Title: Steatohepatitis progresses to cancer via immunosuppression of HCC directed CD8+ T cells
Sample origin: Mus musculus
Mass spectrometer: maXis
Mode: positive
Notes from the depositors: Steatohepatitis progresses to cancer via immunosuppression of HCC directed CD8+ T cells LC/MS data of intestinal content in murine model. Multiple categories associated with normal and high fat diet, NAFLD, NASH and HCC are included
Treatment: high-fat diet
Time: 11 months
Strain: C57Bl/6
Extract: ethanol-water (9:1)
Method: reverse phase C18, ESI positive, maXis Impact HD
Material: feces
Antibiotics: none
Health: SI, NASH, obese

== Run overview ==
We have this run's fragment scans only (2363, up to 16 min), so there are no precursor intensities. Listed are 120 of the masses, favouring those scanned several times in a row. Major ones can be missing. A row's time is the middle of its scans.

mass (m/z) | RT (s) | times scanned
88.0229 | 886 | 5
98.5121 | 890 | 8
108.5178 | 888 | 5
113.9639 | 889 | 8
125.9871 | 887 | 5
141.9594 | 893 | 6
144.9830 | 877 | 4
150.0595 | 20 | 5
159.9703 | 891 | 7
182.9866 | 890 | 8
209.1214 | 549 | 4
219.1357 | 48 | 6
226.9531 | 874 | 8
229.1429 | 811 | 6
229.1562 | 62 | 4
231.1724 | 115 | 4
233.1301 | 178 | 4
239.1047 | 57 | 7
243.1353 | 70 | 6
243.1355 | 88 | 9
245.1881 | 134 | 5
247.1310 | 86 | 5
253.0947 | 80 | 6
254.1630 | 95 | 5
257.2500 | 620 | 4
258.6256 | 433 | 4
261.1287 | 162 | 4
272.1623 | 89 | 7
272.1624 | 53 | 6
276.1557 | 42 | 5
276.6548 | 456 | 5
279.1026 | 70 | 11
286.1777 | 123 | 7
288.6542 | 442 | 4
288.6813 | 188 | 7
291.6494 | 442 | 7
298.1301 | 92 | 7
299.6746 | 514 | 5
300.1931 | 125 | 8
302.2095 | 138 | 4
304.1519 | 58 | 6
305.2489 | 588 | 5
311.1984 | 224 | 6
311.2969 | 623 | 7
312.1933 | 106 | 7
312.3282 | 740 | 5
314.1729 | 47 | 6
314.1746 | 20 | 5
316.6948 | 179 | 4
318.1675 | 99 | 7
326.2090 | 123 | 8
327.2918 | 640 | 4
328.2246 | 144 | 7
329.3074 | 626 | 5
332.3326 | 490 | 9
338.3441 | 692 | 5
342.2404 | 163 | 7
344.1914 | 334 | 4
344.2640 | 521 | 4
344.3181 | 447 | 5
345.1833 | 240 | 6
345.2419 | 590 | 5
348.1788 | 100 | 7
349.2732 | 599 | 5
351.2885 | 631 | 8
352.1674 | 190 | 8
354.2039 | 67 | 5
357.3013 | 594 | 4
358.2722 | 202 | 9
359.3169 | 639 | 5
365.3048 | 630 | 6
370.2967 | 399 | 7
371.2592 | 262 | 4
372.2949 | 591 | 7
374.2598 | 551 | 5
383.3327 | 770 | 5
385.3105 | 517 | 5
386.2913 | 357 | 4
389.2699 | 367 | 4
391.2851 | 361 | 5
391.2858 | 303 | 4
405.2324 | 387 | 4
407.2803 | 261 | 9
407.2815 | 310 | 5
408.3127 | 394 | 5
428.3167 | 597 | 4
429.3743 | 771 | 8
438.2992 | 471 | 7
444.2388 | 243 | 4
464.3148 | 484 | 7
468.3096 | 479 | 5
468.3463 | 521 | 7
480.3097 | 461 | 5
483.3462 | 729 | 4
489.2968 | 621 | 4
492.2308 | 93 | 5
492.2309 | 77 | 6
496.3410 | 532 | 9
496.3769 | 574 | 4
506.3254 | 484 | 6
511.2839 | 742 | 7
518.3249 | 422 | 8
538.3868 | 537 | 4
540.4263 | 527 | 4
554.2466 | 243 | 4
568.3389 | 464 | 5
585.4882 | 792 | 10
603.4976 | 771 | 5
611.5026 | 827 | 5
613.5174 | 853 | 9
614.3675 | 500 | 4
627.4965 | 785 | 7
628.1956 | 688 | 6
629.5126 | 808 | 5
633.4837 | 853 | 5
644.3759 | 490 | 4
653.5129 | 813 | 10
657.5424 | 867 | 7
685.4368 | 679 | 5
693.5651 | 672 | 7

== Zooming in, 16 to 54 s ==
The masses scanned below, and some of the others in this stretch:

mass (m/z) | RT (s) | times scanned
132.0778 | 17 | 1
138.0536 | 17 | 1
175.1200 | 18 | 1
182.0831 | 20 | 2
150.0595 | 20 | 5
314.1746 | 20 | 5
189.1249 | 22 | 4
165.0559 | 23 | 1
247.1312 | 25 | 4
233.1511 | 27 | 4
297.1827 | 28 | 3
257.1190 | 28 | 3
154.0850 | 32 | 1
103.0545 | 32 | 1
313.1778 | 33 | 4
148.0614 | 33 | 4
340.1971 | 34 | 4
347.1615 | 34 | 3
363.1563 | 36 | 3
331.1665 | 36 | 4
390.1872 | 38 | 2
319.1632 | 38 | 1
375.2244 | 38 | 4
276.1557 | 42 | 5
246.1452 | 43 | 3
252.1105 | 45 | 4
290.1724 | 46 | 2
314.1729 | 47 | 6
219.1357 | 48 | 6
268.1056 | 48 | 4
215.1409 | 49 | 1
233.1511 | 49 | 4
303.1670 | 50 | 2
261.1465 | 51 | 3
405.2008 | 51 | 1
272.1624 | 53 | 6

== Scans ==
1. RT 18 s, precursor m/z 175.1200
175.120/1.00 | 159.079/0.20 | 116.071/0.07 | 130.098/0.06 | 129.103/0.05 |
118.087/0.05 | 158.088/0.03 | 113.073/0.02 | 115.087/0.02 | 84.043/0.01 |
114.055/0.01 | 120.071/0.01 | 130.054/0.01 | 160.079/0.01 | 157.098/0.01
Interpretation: C6H15N4O2+; most likely C6H14N4O2 as [M+H]+. No structure assigned.

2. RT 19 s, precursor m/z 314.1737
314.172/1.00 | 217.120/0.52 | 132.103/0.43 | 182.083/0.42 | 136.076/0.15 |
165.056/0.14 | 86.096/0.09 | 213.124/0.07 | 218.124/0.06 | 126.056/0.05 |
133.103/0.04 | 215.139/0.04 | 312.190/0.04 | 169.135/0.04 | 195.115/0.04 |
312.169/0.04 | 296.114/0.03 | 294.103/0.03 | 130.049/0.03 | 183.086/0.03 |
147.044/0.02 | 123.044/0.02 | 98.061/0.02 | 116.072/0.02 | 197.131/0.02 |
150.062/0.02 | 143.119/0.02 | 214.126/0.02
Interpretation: Tentative composition C14H24N3O5+. This spectrum alone may not be enough to confirm it. (p = 0.66).
Peak assignments:
- 86.096 C5H12N+
- 123.044 C7H7O2+
- 126.056 C6H8NO2+
- 130.049 C5H8NO3+
- 132.103 C6H14NO2+
- 136.076 C8H10NO+
- 147.044 C9H7O2+
- 165.056 C9H9O3+
- 169.135 C9H17N2O+
- 182.083 C9H12NO3+
- 195.115 C10H15N2O2+
- 213.124 C10H17N2O3+
- 215.139 C10H19N2O3+
- 217.120 C9H17N2O4+
- 314.172 precursor

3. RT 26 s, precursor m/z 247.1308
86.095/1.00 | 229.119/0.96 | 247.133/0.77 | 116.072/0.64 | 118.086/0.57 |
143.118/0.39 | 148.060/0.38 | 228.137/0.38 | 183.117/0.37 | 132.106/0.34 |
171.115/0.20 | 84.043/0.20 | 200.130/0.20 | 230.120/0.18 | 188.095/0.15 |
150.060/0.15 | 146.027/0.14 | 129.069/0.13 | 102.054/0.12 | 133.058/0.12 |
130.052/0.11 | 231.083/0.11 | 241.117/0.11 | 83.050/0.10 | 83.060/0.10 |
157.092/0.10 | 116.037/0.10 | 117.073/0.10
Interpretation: Tentative composition C10H19N2O5+. (p = 0.55).
Possible structures for C10H18N2O5 [M+H]+ (probability):
- 0.14 beta-Asp-Ile, CCC(C)C(NC(=O)CC(N)C(=O)O)C(=O)O
- 0.06 Asp-Ile, CCC(C)C(NC(=O)C(N)CC(=O)O)C(=O)O
- 0.80 something else
Peak assignments:
- 83.050 C5H7O+
- 83.060 C4H7N2+
- 84.043 C4H6NO+
- 86.095 C5H12N+
- 102.054 C4H8NO2+
- 116.072 C5H10NO2+
- 118.086 C5H12NO2+
- 143.118 C7H15N2O+
- 148.060 C5H10NO4+
- 171.115 C8H15N2O2+
- 229.119 C10H17N2O4+
- 247.133 precursor

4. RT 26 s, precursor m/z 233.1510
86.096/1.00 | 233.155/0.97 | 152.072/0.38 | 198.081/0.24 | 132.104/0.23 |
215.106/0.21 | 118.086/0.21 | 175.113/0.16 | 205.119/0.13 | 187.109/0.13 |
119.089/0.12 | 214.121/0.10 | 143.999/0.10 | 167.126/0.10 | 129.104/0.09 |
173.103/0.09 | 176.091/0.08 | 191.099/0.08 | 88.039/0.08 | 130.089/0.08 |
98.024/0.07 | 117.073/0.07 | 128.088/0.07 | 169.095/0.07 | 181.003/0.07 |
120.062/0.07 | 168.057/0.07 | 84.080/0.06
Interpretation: Losses from the precursor: C2H4 to 205.119, C2H6O to 187.109. Candidate ion formulas, none certain: C10H21N2O4+ 0.60. If right, neutral C10H20N2O4, [M+H]+. If C10H21N2O4+: fragments: 205.119 C8H17N2O4+, 187.109 C8H15N2O3+, 176.091 C7H14NO4+, 152.072 C8H10NO2+, 130.089 C6H12NO2+, 129.104 C6H13N2O+, 118.086 C5H12NO2+, 98.024 C4H4NO2+, 88.039 C3H6NO2+, 86.096 C5H12N+, 84.080 C5H10N+. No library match.

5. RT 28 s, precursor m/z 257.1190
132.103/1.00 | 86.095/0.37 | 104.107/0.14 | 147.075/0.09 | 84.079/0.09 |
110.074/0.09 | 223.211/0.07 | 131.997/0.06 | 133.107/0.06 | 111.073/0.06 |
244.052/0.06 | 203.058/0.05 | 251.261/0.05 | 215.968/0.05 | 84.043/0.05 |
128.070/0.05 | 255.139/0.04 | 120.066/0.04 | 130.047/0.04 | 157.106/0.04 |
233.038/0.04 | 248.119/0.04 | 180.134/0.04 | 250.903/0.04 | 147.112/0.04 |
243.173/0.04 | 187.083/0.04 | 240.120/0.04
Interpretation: Fragments with one fitting formula: 104.107 C5H14NO+. No confident formula. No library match.

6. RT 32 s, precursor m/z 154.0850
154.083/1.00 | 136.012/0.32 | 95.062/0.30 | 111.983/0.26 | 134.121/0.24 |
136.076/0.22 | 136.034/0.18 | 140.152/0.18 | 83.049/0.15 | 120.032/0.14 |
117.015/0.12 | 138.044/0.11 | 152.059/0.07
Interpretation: Tentative composition C6H13NNaO2+. This scan alone may not settle the call.

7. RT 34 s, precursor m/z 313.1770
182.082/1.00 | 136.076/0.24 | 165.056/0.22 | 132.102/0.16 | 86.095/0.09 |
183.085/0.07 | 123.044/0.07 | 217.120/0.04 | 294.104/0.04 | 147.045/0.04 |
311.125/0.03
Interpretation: Fragments with one fitting formula: 86.095 C5H12N+. Candidate ion formulas, none certain: C15H25N2O5+ 0.25. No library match.

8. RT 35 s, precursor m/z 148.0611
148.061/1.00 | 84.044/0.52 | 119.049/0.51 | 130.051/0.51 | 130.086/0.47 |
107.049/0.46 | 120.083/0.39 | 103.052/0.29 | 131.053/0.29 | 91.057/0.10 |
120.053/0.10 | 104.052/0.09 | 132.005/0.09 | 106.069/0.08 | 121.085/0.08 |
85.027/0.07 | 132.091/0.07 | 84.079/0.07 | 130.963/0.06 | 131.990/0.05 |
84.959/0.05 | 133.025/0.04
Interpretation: Likely glutamic acid, NC(CCC(=O)O)C(=O)O (C5H9NO4, [M+H]+).

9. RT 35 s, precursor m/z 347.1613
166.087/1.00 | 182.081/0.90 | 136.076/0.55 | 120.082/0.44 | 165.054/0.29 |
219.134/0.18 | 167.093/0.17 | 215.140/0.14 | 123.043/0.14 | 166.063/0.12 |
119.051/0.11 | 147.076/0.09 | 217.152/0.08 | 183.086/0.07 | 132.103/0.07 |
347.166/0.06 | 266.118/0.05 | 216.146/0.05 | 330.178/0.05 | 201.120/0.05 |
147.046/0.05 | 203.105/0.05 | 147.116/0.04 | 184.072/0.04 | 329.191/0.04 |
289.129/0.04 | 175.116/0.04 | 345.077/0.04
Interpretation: C18H23N2O5+; most likely C18H22N2O5 as [M+H]+. No structure assigned. This scan alone may not settle the call. (p = 0.79).
Peak assignments:
- 119.051 C8H7O+
- 120.082 C8H10N+
- 123.043 C7H7O2+
- 132.103 C6H14NO2+
- 136.076 C8H10NO+
- 147.046 C9H7O2+
- 147.076 C5H11N2O3+
- 147.116 C11H15+
- 165.054 C9H9O3+
- 166.087 C9H12NO2+
- 182.081 C9H12NO3+
- 215.140 C10H19N2O3+
- 266.118 C17H16NO2+

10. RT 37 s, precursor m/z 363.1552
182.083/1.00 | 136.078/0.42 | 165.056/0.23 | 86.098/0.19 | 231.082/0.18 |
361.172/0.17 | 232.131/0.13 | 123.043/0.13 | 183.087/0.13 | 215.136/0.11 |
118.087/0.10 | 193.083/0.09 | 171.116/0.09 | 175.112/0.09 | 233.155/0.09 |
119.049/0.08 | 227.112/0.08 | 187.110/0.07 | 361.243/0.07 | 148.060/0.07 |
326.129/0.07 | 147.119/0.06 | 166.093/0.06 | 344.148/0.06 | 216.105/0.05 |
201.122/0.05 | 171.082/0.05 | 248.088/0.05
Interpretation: Tentative composition C18H23N2O6+. (p = 0.56). Class: Carboxylic acids and derivatives.
Peak assignments:
- 86.098 C5H12N+
- 118.087 C5H12NO2+
- 119.049 C8H7O+
- 123.043 C7H7O2+
- 147.119 C11H15+
- 148.060 C5H10NO4+
- 165.056 C9H9O3+
- 171.082 C12H11O+
- 171.116 C13H15+
- 175.112 C12H15O+
- 182.083 C9H12NO3+
- 193.083 C6H13N2O5+
- 201.122 C9H17N2O3+
- 216.105 C13H14NO2+
- 231.082 C17H11O+
- 233.155 C15H21O2+

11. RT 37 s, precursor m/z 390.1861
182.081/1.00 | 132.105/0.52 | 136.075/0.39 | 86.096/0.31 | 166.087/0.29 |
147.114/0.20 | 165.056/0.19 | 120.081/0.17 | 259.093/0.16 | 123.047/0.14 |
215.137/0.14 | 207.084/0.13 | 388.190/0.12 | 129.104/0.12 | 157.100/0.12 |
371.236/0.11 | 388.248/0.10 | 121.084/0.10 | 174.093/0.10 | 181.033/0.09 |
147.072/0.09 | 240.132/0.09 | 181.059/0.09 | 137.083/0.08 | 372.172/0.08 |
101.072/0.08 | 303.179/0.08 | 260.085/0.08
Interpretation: C16H28N3O8+; most likely C16H27N3O8 as [M+H]+. No structure assigned. This scan alone may not settle the call. (p = 0.90).
Possible structures for C16H27N3O8 [M+H]+ (probability):
- 0.27 Glu-Glu-Ile, CCC(C)C(NC(=O)C(CCC(=O)O)NC(=O)C(N)CCC(=O)O)C(=O)O
- 0.09 Glu-Glu-Leu, CC(C)CC(NC(=O)C(CCC(=O)O)NC(=O)C(N)CCC(=O)O)C(=O)O
- 0.03 Glu-Ile-Glu, CCC(C)C(NC(=O)C(N)CCC(=O)O)C(=O)NC(CCC(=O)O)C(=O)O
- 0.61 something else
Peak assignments:
- 86.096 C5H12N+
- 101.072 C4H9N2O+
- 120.081 C8H10N+
- 129.104 C6H13N2O+
- 136.075 C8H10NO+
- 137.083 C5H13O4+
- 147.114 C6H15N2O2+
- 157.100 C12H13+
- 165.056 C9H9O3+
- 166.087 C9H12NO2+
- 174.093 C11H12NO+
- 182.081 C9H12NO3+
- 259.093 C10H15N2O6+
- 303.179 C15H27O6+

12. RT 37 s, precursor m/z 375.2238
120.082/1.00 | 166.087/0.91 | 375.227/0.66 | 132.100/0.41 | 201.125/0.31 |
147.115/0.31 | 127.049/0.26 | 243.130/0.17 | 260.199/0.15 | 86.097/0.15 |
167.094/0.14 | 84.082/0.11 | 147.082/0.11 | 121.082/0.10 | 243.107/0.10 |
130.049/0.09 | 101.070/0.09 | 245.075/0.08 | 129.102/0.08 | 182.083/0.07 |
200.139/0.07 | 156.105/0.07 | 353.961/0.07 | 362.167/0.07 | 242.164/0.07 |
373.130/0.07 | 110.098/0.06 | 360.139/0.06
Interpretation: Tentative composition C16H31N4O6+. This scan alone may not settle the call. (p = 0.63).
Possible structures for C16H30N4O6 [M+H]+ (probability):
- 0.11 aspartylisoleucyllysine, CCC(C)C(NC(=O)C(N)CC(=O)O)C(=O)NC(CCCCN)C(=O)O
- 0.04 aspartylleucyllysine, CC(C)CC(NC(=O)C(N)CC(=O)O)C(=O)NC(CCCCN)C(=O)O
- 0.85 something else
Peak assignments:
- 84.082 C5H10N+
- 86.097 C5H12N+
- 101.070 C4H9N2O+
- 110.098 C7H12N+
- 120.082 C8H10N+
- 127.049 C5H7N2O2+
- 129.102 C6H13N2O+
- 147.082 C10H11O+
- 147.115 C6H15N2O2+
- 166.087 C9H12NO2+
- 167.094 C7H11N4O+
- 182.083 C9H12NO3+
- 200.139 C9H18N3O2+
- 201.125 C9H17N2O3+
- 242.164 C15H20N3+
- 243.107 C9H15N4O4+
- 243.130 C6H19N4O6+
- 245.075 C9H13N2O6+
- 260.199 C12H26N3O3+
- 375.227 precursor

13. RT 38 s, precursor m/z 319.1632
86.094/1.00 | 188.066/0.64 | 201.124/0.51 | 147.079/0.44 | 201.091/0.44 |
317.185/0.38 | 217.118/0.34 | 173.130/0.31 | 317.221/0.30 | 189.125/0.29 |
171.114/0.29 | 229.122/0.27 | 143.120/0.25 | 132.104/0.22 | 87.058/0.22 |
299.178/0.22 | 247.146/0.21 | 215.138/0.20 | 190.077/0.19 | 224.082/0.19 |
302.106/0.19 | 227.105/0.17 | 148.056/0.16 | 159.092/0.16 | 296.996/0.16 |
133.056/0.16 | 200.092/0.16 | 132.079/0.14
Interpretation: Tentative composition C15H24N2NaO4+. This ion alone may not settle the call. (p = 0.81).
Peak assignments:
- 132.079 C7H11NNa+
- 132.104 C6H14NO2+
- 143.120 C7H15N2O+
- 159.092 C10H11N2+
- 247.146 C14H19N2O2+

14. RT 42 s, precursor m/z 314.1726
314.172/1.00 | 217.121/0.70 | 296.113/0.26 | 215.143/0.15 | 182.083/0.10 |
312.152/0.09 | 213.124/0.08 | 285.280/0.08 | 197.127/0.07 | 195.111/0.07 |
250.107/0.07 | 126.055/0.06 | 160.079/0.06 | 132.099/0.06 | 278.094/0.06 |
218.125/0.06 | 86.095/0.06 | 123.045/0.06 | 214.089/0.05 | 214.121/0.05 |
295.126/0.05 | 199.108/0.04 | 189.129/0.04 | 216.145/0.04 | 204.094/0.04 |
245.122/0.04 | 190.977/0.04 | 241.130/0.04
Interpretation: [M+H]+ of C14H23N3O5; a weak lead is Pro-Pro-Thr, CC(O)C(NC(=O)C1CCCN1C(=O)C1CCCN1)C(=O)O or something close to it. This scan alone may not settle the call. (p = 0.60).
Peak assignments:
- 86.095 C5H12N+
- 123.045 C7H7O2+
- 126.055 C6H8NO2+
- 182.083 C9H12NO3+
- 189.129 C13H17O+
- 199.108 C9H15N2O3+
- 213.124 C10H17N2O3+
- 214.089 C13H12NO2+
- 217.121 C9H17N2O4+
- 250.107 C13H16NO4+
- 314.172 precursor

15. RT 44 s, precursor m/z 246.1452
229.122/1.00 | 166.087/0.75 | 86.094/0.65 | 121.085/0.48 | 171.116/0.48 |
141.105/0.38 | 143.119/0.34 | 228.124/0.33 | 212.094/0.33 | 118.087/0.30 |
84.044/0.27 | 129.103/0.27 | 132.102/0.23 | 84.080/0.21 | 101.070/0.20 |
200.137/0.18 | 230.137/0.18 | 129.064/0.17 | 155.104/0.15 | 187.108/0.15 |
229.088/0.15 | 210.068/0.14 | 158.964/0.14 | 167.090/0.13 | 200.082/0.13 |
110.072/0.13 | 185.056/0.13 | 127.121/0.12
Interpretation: Fragments with one fitting formula: 141.105 C7H13N2O+, 121.085 C5H13O3+, 118.087 C5H12NO2+, 101.070 C4H9N2O+, 84.080 C5H10N+. No confident formula. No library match.

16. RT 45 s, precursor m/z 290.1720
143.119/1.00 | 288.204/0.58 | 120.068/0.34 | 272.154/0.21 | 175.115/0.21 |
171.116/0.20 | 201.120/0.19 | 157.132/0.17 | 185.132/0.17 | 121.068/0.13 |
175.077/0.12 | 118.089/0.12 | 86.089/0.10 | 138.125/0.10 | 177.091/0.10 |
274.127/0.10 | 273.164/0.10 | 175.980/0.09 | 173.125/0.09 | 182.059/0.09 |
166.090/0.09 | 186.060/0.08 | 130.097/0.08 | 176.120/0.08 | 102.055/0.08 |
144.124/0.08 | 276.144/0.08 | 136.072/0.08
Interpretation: C12H24N3O5+; most likely C12H23N3O5 as [M+H]+. No structure assigned. This scan alone may not settle the call. (p = 0.71).
Possible structures for C12H23N3O5 [M+H]+ (probability):
- 0.10 Ala-Val-Thr, CC(N)C(=O)NC(C(=O)NC(C(=O)O)C(C)O)C(C)C
- 0.04 Gly-Ile-Thr, CCC(C)C(NC(=O)CN)C(=O)NC(C(=O)O)C(C)O
- 0.03 Val-Ala-Thr, CC(NC(=O)C(N)C(C)C)C(=O)NC(C(=O)O)C(C)O
- 0.83 something else
Peak assignments:
- 102.055 C4H8NO2+
- 118.089 C5H12NO2+
- 130.097 C5H12N3O+
- 136.072 C3H10N3O3+
- 143.119 C7H15N2O+
- 157.132 C8H17N2O+
- 175.077 C11H11O2+
- 177.091 C11H13O2+

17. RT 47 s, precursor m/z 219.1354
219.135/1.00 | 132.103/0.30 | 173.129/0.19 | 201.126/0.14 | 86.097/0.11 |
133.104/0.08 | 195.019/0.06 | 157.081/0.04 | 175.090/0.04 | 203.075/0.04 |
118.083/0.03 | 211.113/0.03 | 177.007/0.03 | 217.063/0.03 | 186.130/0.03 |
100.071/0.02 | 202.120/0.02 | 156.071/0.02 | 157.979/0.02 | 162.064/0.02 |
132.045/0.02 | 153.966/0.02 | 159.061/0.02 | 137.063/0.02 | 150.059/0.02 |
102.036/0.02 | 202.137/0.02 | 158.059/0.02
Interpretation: [M+H]+ of C9H18N2O4; a weak lead is Serylleucine, CC(C)CC(NC(=O)C(N)CO)C(=O)O or something close to it. (p = 0.56).
Possible structures for C9H18N2O4 [M+H]+ (probability):
- 0.31 Serylleucine, CC(C)CC(NC(=O)C(N)CO)C(=O)O
- 0.03 CC(C)CC(NC(=O)C(O)CN)C(=O)O
- 0.66 something else
Peak assignments:
- 86.097 C5H12N+
- 102.036 C7H4N+
- 132.103 C6H14NO2+
- 173.129 C8H17N2O2+
- 201.126 C9H17N2O3+
- 219.135 precursor

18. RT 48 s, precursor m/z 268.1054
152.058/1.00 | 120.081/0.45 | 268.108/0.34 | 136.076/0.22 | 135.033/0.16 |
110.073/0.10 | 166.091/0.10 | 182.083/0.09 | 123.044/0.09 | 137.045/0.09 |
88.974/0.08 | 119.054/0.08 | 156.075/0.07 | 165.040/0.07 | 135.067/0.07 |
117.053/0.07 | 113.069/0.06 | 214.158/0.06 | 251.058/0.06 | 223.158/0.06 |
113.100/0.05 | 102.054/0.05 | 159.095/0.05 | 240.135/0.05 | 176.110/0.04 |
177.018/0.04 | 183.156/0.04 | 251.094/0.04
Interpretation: C10H14N5O4+; most likely C10H13N5O4 as [M+H]+. No structure assigned. (p = 0.79).
Peak assignments:
- 110.073 C5H8N3+
- 120.081 C8H10N+
- 123.044 C7H7O2+
- 136.076 C8H10NO+
- 137.045 C5H5N4O+
- 152.058 C5H6N5O+
- 165.040 C6H5N4O2+

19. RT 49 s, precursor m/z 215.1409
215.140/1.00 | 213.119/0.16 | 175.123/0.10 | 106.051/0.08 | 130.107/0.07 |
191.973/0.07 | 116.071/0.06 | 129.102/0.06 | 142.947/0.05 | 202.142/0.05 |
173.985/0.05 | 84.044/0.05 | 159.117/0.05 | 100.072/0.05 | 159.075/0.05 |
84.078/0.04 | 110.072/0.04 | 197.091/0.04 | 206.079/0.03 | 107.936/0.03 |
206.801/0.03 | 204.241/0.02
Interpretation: Tentative composition C10H19N2O3+. This scan alone may not settle the call.

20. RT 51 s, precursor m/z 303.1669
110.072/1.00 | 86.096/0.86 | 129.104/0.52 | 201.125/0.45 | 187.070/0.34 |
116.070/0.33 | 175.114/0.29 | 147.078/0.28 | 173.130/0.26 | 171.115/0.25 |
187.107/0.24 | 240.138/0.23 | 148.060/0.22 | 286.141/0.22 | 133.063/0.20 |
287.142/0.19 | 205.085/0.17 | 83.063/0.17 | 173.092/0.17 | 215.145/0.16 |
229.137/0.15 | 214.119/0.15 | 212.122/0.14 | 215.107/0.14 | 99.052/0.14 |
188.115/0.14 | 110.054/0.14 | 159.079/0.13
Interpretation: Losses from the precursor: NH3 to 286.141. Fragments with one fitting formula: 116.070 C5H10NO2+, 86.096 C5H12N+. Candidate ion formulas, none certain: C12H23N4O5+ 0.39. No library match.

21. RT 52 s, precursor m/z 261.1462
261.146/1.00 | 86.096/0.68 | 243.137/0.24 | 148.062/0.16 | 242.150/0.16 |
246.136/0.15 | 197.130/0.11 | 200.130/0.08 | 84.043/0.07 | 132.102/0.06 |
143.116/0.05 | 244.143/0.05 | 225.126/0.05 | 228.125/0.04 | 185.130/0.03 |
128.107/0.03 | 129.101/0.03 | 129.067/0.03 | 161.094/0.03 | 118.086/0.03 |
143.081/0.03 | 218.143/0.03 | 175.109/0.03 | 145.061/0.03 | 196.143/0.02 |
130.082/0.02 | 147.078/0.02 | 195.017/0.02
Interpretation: C11H21N2O5+; most likely C11H20N2O5 as [M+H]+. No structure assigned. (p = 0.83).
Peak assignments:
- 84.043 C4H6NO+
- 86.096 C5H12N+
- 118.086 C5H12NO2+
- 128.107 C7H14NO+
- 129.067 C5H9N2O2+
- 129.101 C6H13N2O+
- 132.102 C6H14NO2+
- 143.081 C6H11N2O2+
- 145.061 C5H9N2O3+
- 148.062 C5H10NO4+
- 161.094 C6H13N2O3+
- 175.109 C7H15N2O3+
- 185.130 C9H17N2O2+
- 197.130 C10H17N2O2+
- 200.130 C10H18NO3+
- 225.126 C11H17N2O3+
- 243.137 C11H19N2O4+
- 261.146 precursor

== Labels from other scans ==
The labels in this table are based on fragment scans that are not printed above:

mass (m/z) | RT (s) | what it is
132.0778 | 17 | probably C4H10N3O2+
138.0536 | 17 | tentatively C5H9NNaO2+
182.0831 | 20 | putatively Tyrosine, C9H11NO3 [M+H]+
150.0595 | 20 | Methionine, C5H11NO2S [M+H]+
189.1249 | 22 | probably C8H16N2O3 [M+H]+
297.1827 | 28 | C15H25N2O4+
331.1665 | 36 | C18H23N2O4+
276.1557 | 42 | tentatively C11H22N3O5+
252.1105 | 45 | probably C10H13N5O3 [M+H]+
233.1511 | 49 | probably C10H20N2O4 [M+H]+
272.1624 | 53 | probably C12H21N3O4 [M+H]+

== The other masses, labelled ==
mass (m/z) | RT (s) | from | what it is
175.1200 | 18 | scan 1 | probably C6H14N4O2 [M+H]+
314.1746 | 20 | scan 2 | tentatively C14H24N3O5+
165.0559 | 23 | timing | probably [M+H-NH3]+ of the molecule that gives 182.0831 (putatively Tyrosine)
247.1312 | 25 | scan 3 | tentatively C10H19N2O5+
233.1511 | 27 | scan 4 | unassigned
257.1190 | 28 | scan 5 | unassigned
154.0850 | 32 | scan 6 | tentatively C6H13NNaO2+
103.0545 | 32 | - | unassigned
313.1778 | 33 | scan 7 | unassigned
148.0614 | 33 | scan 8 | likely glutamic acid, C5H9NO4 [M+H]+
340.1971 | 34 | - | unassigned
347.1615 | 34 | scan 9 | probably C18H22N2O5 [M+H]+
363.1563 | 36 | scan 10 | tentatively C18H23N2O6+
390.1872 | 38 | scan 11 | probably C16H27N3O8 [M+H]+
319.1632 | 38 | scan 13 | tentatively C15H24N2NaO4+
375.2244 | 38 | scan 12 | tentatively C16H31N4O6+
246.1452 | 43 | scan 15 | unassigned
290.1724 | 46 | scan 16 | probably C12H23N3O5 [M+H]+
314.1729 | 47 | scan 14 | tentatively Pro-Pro-Thr or an isomer, C14H23N3O5 [M+H]+
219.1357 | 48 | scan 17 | tentatively Serylleucine or an isomer, C9H18N2O4 [M+H]+
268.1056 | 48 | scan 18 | probably C10H13N5O4 [M+H]+
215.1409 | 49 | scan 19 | tentatively C10H19N2O3+
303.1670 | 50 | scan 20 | unassigned
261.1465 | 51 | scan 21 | probably C11H20N2O5 [M+H]+
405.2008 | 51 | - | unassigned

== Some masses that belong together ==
- At 20 s, 2 masses probably come from one molecule, putatively Tyrosine (C9H11NO3): 182.0831 [M+H]+ and 165.0559 [M+H-NH3]+.